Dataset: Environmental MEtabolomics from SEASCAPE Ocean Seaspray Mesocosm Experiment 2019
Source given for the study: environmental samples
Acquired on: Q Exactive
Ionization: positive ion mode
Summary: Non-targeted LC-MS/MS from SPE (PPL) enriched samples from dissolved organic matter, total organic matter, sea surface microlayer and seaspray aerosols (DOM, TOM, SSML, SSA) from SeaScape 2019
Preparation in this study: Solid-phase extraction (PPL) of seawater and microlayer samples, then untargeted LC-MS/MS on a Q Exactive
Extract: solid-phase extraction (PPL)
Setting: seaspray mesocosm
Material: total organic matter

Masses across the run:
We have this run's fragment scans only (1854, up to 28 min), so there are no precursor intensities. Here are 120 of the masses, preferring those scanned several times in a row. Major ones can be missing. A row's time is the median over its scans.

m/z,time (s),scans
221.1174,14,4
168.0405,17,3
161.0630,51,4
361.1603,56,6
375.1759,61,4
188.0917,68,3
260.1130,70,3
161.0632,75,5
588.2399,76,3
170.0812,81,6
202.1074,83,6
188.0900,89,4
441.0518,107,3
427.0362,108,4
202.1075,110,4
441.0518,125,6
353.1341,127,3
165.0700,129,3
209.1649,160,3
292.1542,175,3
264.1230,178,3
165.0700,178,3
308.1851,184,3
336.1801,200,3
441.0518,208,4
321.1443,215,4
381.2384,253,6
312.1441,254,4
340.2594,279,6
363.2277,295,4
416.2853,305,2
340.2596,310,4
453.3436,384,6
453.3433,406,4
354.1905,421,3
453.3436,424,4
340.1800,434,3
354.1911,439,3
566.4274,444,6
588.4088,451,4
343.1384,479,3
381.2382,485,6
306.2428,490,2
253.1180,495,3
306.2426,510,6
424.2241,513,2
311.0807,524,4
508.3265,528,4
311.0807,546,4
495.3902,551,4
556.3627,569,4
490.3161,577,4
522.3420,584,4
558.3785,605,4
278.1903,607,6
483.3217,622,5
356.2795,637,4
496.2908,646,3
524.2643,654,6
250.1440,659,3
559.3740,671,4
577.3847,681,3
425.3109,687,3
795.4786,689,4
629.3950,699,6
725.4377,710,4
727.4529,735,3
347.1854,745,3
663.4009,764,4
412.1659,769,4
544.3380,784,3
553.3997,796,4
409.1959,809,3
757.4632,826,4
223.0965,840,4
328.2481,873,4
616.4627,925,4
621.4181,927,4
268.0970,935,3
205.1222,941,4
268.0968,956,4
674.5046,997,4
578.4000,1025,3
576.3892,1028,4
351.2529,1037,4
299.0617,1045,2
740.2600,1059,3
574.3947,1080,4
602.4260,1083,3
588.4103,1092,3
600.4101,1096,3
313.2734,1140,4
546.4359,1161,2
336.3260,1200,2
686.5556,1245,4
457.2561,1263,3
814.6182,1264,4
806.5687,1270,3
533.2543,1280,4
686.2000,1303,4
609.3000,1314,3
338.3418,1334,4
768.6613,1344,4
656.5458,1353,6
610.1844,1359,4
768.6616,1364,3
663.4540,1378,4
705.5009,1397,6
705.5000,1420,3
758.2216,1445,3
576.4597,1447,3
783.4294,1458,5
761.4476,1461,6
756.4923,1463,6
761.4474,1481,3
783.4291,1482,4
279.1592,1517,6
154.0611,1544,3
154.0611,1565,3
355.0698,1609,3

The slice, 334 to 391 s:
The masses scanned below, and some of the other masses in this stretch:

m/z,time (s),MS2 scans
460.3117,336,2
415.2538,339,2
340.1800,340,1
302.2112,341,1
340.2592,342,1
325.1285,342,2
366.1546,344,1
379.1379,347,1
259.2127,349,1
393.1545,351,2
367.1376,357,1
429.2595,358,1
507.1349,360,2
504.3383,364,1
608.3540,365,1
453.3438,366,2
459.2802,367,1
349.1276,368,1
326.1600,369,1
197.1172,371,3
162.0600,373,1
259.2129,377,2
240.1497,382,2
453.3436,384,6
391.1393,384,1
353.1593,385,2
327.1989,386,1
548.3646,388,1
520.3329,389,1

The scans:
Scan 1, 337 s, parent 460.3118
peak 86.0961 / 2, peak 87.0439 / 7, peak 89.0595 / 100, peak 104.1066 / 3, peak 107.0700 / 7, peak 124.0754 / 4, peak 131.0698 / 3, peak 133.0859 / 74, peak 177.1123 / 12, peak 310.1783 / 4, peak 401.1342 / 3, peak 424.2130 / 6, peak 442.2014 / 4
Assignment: Likely formula C20H42O10 ([M+NH4]+, ion C20H46NO10+).
Fragment ions:
  m/z 87.0439 C4H7O2+
  m/z 89.0595 C4H9O2+
  m/z 107.0700 C4H11O3+
  m/z 133.0859 C6H13O3+
  m/z 177.1123 C8H17O4+
Chance of each structure for C20H42O10 [M+NH4]+:
  OCCOCCOCCOCCOCCCCOCCOCCOCCOCCO, p=0.48
  PEG-10EO, CCOCCOCCOCCOCCOCCOCCOCCOCCOCCO, p=0.08
  none of these, p=0.44

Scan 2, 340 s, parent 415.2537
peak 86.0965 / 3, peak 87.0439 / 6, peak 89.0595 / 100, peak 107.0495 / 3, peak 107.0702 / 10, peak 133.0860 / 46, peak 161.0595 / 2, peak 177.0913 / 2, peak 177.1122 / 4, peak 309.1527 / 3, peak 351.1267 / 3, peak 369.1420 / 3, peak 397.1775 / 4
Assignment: Likely Nonaethylene glycol, OCCOCCOCCOCCOCCOCCOCCOCCOCCO (C18H38O10, [M+H]+).
Fragment ions:
  m/z 87.0439 C4H7O2+
  m/z 89.0595 C4H9O2+ (*CCOCCO)
  m/z 107.0702 C4H11O3+ (*OCCOCCO)
  m/z 133.0860 C6H13O3+ (*CCOCCOCCO)
  m/z 177.1122 C8H17O4+ (*CCOCCOCCOCCO)
Chance of each structure for C18H38O10 [M+H]+:
  Nonaethylene glycol, OCCOCCOCCOCCOCCOCCOCCOCCOCCO, p=0.80
  none of these, p=0.20

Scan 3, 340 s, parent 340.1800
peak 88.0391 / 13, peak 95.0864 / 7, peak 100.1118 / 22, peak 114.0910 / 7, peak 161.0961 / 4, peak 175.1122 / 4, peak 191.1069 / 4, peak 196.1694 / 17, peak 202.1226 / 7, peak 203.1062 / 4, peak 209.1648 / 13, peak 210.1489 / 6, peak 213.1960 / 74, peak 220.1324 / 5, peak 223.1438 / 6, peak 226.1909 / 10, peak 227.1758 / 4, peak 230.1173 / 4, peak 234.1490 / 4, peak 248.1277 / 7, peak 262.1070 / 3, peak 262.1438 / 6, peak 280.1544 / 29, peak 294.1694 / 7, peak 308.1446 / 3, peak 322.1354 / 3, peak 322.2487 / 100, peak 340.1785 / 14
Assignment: By mass alone: 114.0910 C6H12NO+, 100.1118 C6H14N+, 88.0391 C3H6NO2+. Formula: undetermined. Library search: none.

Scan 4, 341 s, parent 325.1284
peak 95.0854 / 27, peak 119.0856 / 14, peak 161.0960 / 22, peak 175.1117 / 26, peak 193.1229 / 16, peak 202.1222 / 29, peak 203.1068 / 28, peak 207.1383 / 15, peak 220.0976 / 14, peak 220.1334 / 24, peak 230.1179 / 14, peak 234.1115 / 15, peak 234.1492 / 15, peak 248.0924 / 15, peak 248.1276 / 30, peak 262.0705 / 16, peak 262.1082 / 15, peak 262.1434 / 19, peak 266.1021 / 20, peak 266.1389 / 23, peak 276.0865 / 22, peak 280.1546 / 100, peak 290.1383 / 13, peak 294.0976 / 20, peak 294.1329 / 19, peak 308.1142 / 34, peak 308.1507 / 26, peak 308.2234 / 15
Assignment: Likely metal adduct ion.

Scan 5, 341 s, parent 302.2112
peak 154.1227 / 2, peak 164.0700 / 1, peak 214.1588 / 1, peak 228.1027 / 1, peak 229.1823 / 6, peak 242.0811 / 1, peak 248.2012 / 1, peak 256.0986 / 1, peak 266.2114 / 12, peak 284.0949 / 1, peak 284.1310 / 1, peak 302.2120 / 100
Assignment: Likely formula C19H27NO2 ([M+H]+, ion C19H28NO2+).

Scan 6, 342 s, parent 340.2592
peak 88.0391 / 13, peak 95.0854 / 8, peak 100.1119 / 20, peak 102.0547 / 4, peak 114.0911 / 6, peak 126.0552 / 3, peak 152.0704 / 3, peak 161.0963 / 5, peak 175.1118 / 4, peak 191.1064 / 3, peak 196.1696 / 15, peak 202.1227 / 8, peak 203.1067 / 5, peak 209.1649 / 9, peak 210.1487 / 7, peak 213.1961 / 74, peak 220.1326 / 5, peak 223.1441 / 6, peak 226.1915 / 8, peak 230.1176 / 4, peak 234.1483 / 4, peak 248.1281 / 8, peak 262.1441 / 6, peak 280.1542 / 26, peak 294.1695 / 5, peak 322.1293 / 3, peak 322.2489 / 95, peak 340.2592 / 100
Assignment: Likely formula C18H33N3O3 ([M+H]+, ion C18H34N3O3+).
Fragment ions:
  m/z 88.0391 C3H6NO2+
  m/z 95.0854 C7H11+
  m/z 100.1119 C6H14N+
  m/z 114.0911 C6H12NO+
  m/z 161.0963 C11H13O+
  m/z 196.1696 C12H22NO+ loss of C6H12N2O2
  m/z 209.1649 C12H21N2O+ loss of C6H13NO2
  m/z 210.1487 C12H20NO2+ loss of C6H14N2O
  m/z 213.1961 C12H25N2O+ loss of C6H9NO2
  m/z 223.1441 C12H19N2O2+ loss of C6H15NO
  m/z 226.1915 C12H24N3O+ loss of C6H10O2
  m/z 322.2489 C18H32N3O2+ loss of H2O
  m/z 340.2592 C18H34N3O3+ precursor
Chance of each structure for C18H33N3O3 [M+H]+:
  O=C1CCCCCNC(=O)CCCCC(=O)NCCCCCCN1 (in silico), p=0.15
  O=C1CCCCCNC(=O)CCCCCNC(=O)CCCCCN1, p=0.08
  none of these, p=0.77

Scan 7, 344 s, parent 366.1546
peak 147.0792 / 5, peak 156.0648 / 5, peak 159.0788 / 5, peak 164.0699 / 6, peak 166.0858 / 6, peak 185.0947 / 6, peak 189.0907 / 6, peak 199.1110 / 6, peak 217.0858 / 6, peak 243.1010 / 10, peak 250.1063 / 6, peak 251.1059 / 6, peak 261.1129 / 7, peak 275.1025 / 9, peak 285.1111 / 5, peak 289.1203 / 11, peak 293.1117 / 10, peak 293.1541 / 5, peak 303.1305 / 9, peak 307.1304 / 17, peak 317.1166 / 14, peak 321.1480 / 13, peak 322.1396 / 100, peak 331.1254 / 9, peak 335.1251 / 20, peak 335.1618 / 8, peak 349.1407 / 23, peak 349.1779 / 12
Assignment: Formula: undetermined. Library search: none.

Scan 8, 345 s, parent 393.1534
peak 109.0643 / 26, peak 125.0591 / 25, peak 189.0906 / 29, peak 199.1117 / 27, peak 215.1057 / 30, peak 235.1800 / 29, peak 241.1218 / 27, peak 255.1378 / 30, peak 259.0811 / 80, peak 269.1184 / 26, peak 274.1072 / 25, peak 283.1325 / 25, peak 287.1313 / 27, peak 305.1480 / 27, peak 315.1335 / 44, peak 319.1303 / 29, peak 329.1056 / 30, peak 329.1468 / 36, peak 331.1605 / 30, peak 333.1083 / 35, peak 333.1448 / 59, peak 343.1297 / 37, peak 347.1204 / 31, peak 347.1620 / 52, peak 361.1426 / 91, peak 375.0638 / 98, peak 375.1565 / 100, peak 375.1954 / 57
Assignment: By mass alone: 109.0643 C7H9O+. Formula: undetermined. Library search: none.

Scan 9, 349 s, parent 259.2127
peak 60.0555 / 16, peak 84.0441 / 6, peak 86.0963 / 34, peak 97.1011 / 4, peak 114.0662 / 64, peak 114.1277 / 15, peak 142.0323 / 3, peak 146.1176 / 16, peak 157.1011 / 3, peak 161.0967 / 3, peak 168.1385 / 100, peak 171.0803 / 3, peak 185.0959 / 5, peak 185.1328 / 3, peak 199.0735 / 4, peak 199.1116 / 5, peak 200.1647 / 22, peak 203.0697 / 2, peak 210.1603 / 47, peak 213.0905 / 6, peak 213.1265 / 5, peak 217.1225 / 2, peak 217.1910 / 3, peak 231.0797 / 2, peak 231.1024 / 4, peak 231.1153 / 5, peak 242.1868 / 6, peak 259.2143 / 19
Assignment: Likely formula C12H26N4O2 ([M+H]+, ion C12H27N4O2+). Class: Carboxylic acids and derivatives.
Fragment ions:
  m/z 84.0441 C4H6NO+ loss of C8H21N3O
  m/z 86.0963 C5H12N+ loss of C7H15N3O2
  m/z 114.0662 C4H8N3O+ loss of C8H19NO
  m/z 114.1277 C7H16N+ loss of C5H11N3O2
  m/z 146.1176 C7H16NO2+ loss of C5H11N3
  m/z 168.1385 C10H18NO+ loss of C2H9N3O
  m/z 200.1647 C11H22NO2+ loss of CH5N3
  m/z 210.1603 C11H20N3O+
  m/z 242.1868 C12H24N3O2+ loss of NH3
  m/z 259.2143 C12H27N4O2+ precursor

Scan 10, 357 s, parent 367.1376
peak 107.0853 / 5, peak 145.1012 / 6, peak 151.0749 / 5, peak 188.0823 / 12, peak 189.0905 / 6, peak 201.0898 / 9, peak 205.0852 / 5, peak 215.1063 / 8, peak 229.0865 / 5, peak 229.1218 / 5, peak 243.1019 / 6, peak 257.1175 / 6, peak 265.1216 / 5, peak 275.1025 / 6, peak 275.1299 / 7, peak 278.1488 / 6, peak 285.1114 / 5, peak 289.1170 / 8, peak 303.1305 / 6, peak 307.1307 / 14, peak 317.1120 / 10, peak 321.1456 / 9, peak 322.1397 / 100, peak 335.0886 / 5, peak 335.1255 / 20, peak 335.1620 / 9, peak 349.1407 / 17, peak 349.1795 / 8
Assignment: By mass alone: 145.1012 C11H13+, 107.0853 C8H11+. Formula: undetermined. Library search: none.

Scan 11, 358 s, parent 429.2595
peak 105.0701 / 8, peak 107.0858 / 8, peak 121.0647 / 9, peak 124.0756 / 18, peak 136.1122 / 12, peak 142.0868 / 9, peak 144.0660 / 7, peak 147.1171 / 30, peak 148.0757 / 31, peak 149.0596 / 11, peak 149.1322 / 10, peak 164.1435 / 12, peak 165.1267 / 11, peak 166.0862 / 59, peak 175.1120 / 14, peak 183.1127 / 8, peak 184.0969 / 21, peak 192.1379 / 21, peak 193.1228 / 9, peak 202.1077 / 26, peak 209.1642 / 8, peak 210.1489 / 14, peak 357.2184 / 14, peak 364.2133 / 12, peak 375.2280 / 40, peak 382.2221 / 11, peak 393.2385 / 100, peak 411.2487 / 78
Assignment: Likely formula C21H36N2O7 ([M+H]+, ion C21H37N2O7+).
Fragment ions:
  m/z 105.0701 C8H9+
  m/z 107.0858 C8H11+
  m/z 121.0647 C8H9O+
  m/z 124.0756 C7H10NO+
  m/z 136.1122 C9H14N+
  m/z 142.0868 C7H12NO2+
  m/z 144.0660 C6H10NO3+
  m/z 147.1171 C11H15+
  m/z 148.0757 C9H10NO+
  m/z 149.0596 C9H9O2+
  m/z 149.1322 C11H17+
  m/z 164.1435 C11H18N+
  m/z 165.1267 C11H17O+
  m/z 166.0862 C9H12NO2+
  m/z 175.1120 C12H15O+
  m/z 183.1127 C9H15N2O2+
  m/z 184.0969 C9H14NO3+
  m/z 192.1379 C12H18NO+
  m/z 193.1228 C12H17O2+
  m/z 202.1077 C9H16NO4+
  m/z 209.1642 C12H21N2O+
  m/z 210.1489 C12H20NO2+
  m/z 375.2280 C21H31N2O4+ loss of 3 H2O
  m/z 382.2221 C20H32NO6+ loss of CH5NO
  m/z 393.2385 C21H33N2O5+ loss of 2 H2O
  m/z 411.2487 C21H35N2O6+ loss of H2O

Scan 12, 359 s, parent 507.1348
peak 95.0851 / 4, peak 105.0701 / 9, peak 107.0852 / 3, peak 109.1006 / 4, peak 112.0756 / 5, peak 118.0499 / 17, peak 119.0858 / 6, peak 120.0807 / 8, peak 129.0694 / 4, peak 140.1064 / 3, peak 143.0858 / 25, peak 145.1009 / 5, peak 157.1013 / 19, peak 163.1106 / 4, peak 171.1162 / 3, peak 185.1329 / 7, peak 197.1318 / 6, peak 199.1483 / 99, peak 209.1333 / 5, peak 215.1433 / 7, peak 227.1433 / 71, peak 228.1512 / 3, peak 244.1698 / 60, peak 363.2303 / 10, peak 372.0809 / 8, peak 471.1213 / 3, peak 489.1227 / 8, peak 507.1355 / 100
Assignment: By mass alone: 157.1013 C12H13+, 145.1009 C11H13+, 143.0858 C11H11+, 120.0807 C8H10N+, 119.0858 C9H11+, 118.0499 C4H8NO3+, 112.0756 C6H10NO+, 105.0701 C8H9+. Formula: undetermined. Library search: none.

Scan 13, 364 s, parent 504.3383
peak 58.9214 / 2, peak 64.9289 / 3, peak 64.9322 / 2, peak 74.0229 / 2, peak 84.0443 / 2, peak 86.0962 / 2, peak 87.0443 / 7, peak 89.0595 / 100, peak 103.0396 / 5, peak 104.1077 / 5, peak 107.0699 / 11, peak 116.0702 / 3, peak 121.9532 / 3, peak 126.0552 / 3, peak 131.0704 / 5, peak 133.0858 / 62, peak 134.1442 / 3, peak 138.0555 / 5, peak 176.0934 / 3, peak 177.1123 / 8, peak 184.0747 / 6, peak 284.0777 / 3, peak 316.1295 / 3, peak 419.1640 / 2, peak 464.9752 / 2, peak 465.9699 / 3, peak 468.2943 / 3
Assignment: Likely formula C22H46O11 ([M+NH4]+, ion C22H50NO11+).
Fragment ions:
  m/z 87.0443 C4H7O2+
  m/z 89.0595 C4H9O2+
  m/z 103.0396 C4H7O3+
  m/z 107.0699 C4H11O3+
  m/z 131.0704 C6H11O3+
  m/z 133.0858 C6H13O3+
  m/z 177.1123 C8H17O4+
  m/z 184.0747 C12H10NO+
Chance of each structure for C22H46O11 [M+NH4]+:
  CCOCCOCCOCCOCCOCCOCCOCCOCCOCCOCCO, p=0.10
  OCCOCCOCCOCCOCCCCOCCOCCOCCOCCOCCO, p=0.07
  none of these, p=0.83

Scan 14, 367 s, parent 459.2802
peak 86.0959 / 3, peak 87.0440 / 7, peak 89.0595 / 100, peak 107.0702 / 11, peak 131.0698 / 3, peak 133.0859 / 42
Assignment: Likely decaethylene glycol, OCCOCCOCCOCCOCCOCCOCCOCCOCCOCCO (C20H42O11, [M+H]+). Class: Organooxygen compounds.
Fragment ions:
  m/z 87.0440 C4H7O2+
  m/z 89.0595 C4H9O2+ (*CCOCCO)
  m/z 107.0702 C4H11O3+ (*OCCOCCO)
  m/z 133.0859 C6H13O3+ (*CCOCCOCCO)
Chance of each structure for C20H42O11 [M+H]+:
  decaethylene glycol, OCCOCCOCCOCCOCCOCCOCCOCCOCCOCCO, p=0.78
  none of these, p=0.22

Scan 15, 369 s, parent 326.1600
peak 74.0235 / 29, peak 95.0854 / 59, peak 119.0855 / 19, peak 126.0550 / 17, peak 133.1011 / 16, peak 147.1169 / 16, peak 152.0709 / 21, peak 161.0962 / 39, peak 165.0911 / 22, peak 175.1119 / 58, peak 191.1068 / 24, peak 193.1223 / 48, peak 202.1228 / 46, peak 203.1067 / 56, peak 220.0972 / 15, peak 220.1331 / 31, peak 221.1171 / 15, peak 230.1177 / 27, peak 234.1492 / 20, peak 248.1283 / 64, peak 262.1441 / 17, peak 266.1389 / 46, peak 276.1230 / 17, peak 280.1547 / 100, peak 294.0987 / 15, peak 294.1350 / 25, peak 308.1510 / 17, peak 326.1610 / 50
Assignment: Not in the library, but it fragments like 3-Pyrrolidineacetic acid, 2-carboxy-4-[(1Z,3E,5R)-5-carboxy-1-methyl-1,3-hexadien-1-yl]-, (2S,3S,4S)- (CC(=CC=CC(C)C(=O)O)C1CNC(C(=O)O)C1CC(=O)O) offset by +14.0157 = +CH2. Likely C16H23NO6, observed as [M+H]+. Treat the relationship as a lead only.
Fragment ions:
  m/z 95.0854 C7H11+
  m/z 119.0855 C9H11+
  m/z 126.0550 C6H8NO2+
  m/z 133.1011 C10H13+ loss of C6H11NO6
  m/z 147.1169 C11H15+ loss of C5H9NO6
  m/z 152.0709 C8H10NO2+ loss of C8H14O4
  m/z 161.0962 C11H13O+ loss of C5H11NO5
  m/z 165.0911 C10H13O2+ loss of C6H11NO4
  m/z 175.1119 C12H15O+ loss of C4H9NO5
  m/z 191.1068 C12H15O2+ loss of C4H9NO4
  m/z 193.1223 C12H17O2+ loss of C4H7NO4
  m/z 202.1228 C13H16NO+ loss of C3H8O5
  m/z 203.1067 C13H15O2+ loss of C3H9NO4
  m/z 220.1331 C13H18NO2+ loss of C3H6O4
  m/z 221.1171 C13H17O3+ loss of C3H7NO3
  m/z 230.1177 C14H16NO2+
  m/z 234.1492 C14H20NO2+ loss of C2H4O4
  m/z 248.1283 C14H18NO3+ loss of C2H6O3
  m/z 262.1441 C15H20NO3+ loss of CH2O2 + H2O
  m/z 266.1389 C14H20NO4+ loss of C2H4O2
  m/z 276.1230 C15H18NO4+
  m/z 280.1547 C15H22NO4+ loss of CH2O2
  m/z 326.1610 C16H24NO6+ precursor

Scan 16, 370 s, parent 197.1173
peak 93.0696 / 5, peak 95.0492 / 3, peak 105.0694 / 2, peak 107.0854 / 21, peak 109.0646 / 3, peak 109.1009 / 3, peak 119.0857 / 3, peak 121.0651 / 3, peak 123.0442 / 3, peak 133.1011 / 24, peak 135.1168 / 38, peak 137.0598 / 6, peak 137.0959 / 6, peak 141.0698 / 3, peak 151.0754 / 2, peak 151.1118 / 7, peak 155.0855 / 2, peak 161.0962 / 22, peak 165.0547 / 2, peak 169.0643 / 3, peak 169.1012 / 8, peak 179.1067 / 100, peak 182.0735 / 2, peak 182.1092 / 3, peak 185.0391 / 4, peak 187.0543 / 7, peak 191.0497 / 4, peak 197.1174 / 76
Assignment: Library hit: Loliolide; C11H16O3; [M+H]+; C1(C)(C)CC(O)CC2(C)OC(=O)C=C12.
Fragment ions:
  m/z 93.0696 C7H9+ loss of C4H8O3
  m/z 95.0492 C6H7O+ loss of C5H10O2
  m/z 105.0694 C8H9+ loss of C3H8O3
  m/z 107.0854 C8H11+ loss of C3H6O3
  m/z 109.0646 C7H9O+ loss of C4H8O2
  m/z 109.1009 C8H13+ loss of C3H4O3
  m/z 119.0857 C9H11+ loss of C2H6O3
  m/z 121.0651 C8H9O+ loss of C3H8O2
  m/z 123.0442 C7H7O2+ loss of C4H10O
  m/z 133.1011 C10H13+ loss of CH2O2 + H2O
  m/z 135.1168 C10H15+ loss of CH2O3
  m/z 137.0598 C8H9O2+ loss of C3H8O
  m/z 137.0959 C9H13O+ loss of C2H4O2
  m/z 151.0754 C9H11O2+ loss of C2H6O
  m/z 151.1118 C10H15O+ loss of CH2O2
  m/z 161.0962 C11H13O+ loss of 2 H2O
  m/z 179.1067 C11H15O2+ loss of H2O
  m/z 197.1174 C11H17O3+ precursor

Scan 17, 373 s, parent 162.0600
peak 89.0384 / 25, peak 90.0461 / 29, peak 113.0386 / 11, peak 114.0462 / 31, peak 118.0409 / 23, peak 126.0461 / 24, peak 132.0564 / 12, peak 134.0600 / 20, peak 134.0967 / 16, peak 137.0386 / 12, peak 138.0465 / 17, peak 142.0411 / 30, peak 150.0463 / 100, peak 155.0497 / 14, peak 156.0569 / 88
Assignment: Formula: undetermined. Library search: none.

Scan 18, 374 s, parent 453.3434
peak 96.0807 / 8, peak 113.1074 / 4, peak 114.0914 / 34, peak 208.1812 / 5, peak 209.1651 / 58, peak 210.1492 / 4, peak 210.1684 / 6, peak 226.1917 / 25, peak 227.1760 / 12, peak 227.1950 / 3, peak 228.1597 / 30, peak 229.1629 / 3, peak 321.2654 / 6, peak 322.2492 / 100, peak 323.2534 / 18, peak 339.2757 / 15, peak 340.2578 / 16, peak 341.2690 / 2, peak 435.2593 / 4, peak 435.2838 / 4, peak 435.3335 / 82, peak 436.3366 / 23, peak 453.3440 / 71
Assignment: Ion formula C24H45N4O4+; adduct and structure open.
Fragment ions:
  m/z 96.0807 C6H10N+
  m/z 114.0914 C6H12NO+
  m/z 208.1812 C12H22N3+
  m/z 209.1651 C12H21N2O+
  m/z 226.1917 C12H24N3O+
  m/z 227.1760 C12H23N2O2+
  m/z 228.1597 C12H22NO3+
  m/z 321.2654 C18H33N4O+ loss of C6H12O3
  m/z 322.2492 C18H32N3O2+ loss of C6H13NO2
  m/z 339.2757 C18H35N4O2+ loss of C6H10O2
  m/z 435.3335 C24H43N4O3+ loss of H2O
  m/z 453.3440 C24H45N4O4+ precursor

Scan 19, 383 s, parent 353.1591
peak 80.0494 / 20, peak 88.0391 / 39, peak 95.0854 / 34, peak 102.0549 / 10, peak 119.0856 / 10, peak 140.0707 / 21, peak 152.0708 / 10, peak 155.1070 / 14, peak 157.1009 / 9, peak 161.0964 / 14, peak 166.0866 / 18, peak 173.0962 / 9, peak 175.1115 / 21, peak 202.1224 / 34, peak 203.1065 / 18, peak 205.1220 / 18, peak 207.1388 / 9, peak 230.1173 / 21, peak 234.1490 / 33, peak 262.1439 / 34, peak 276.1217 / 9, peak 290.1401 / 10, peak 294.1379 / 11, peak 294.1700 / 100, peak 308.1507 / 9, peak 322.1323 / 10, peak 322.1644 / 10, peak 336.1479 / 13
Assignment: By mass alone: 166.0866 C9H12NO2+, 157.1009 C12H13+, 155.1070 C9H15O2+, 152.0708 C8H10NO2+, 140.0707 C7H10NO2+, 119.0856 C9H11+, 102.0549 C4H8NO2+, 95.0854 C7H11+, 88.0391 C3H6NO2+, 80.0494 C5H6N+. Formula: undetermined. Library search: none.

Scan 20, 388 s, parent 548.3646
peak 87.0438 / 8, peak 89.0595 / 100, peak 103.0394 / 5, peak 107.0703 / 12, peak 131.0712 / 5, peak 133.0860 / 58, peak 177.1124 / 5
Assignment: Likely formula C24H50O12 ([M+NH4]+, ion C24H54NO12+). Class: Organooxygen compounds.
Fragment ions:
  m/z 87.0438 C4H7O2+
  m/z 89.0595 C4H9O2+
  m/z 103.0394 C4H7O3+
  m/z 107.0703 C4H11O3+
  m/z 131.0712 C6H11O3+
  m/z 133.0860 C6H13O3+
  m/z 177.1124 C8H17O4+
Chance of each structure for C24H50O12 [M+NH4]+:
  CCOCCOCCOCCOCCOCCOCCOCCOCCOCCOCCOCCO (in silico), p=0.13
  none of these, p=0.87

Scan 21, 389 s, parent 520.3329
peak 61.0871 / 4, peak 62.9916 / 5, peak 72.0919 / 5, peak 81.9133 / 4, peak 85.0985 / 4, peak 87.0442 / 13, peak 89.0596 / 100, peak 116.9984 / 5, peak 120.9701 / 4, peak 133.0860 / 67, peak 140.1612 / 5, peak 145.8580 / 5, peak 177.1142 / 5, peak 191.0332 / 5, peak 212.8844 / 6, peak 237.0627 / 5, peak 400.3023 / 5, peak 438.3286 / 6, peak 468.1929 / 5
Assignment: Tentatively undecaethylene glycol, OCCOCCOCCOCCOCCOCCOCCOCCOCCOCCOCCO (C22H46O12, [M+NH4]+). Class: Organooxygen compounds.
Fragment ions:
  m/z 87.0442 C4H7O2+
  m/z 89.0596 C4H9O2+
  m/z 133.0860 C6H13O3+
  m/z 191.0332 C10H7O4+
Chance of each structure for C22H46O12 [M+NH4]+:
  undecaethylene glycol, OCCOCCOCCOCCOCCOCCOCCOCCOCCOCCOCCO, p=0.55
  none of these, p=0.45

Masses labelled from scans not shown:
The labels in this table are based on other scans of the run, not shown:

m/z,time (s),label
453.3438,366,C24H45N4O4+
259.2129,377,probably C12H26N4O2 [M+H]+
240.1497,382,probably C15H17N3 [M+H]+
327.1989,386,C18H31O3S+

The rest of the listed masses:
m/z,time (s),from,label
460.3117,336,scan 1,"probably C20H42O10 [M+NH4]+, in a PEG-type series, so probably a contaminant"
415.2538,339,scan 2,"likely Nonaethylene glycol, C18H38O10 [M+H]+, usually a lab contaminant"
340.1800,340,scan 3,unassigned
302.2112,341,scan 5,probably C19H27NO2 [M+H]+
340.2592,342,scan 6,probably C18H33N3O3 [M+H]+
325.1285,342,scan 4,probably a metal adduct ion
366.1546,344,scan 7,unassigned
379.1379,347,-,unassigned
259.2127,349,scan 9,probably C12H26N4O2 [M+H]+
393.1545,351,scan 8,unassigned
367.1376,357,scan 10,unassigned
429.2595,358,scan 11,probably C21H36N2O7 [M+H]+
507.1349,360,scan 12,unassigned
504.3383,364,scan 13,"probably C22H46O11 [M+NH4]+, in a PEG-type series, so probably a contaminant"
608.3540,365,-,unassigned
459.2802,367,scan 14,"likely decaethylene glycol, C20H42O11 [M+H]+, usually a lab contaminant"
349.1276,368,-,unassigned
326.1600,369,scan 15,probably C16H23NO6 [M+H]+
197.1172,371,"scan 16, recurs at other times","putatively Loliolide, C11H16O3 [M+H]+ (perhaps background, or a peak's tail)"
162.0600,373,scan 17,unassigned
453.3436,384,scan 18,C24H45N4O4+
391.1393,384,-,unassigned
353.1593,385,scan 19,unassigned
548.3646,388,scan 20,"probably C24H50O12 [M+NH4]+, in a PEG-type series, so probably a contaminant"
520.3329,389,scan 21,"tentatively undecaethylene glycol, C22H46O12 [M+NH4]+, usually a lab contaminant"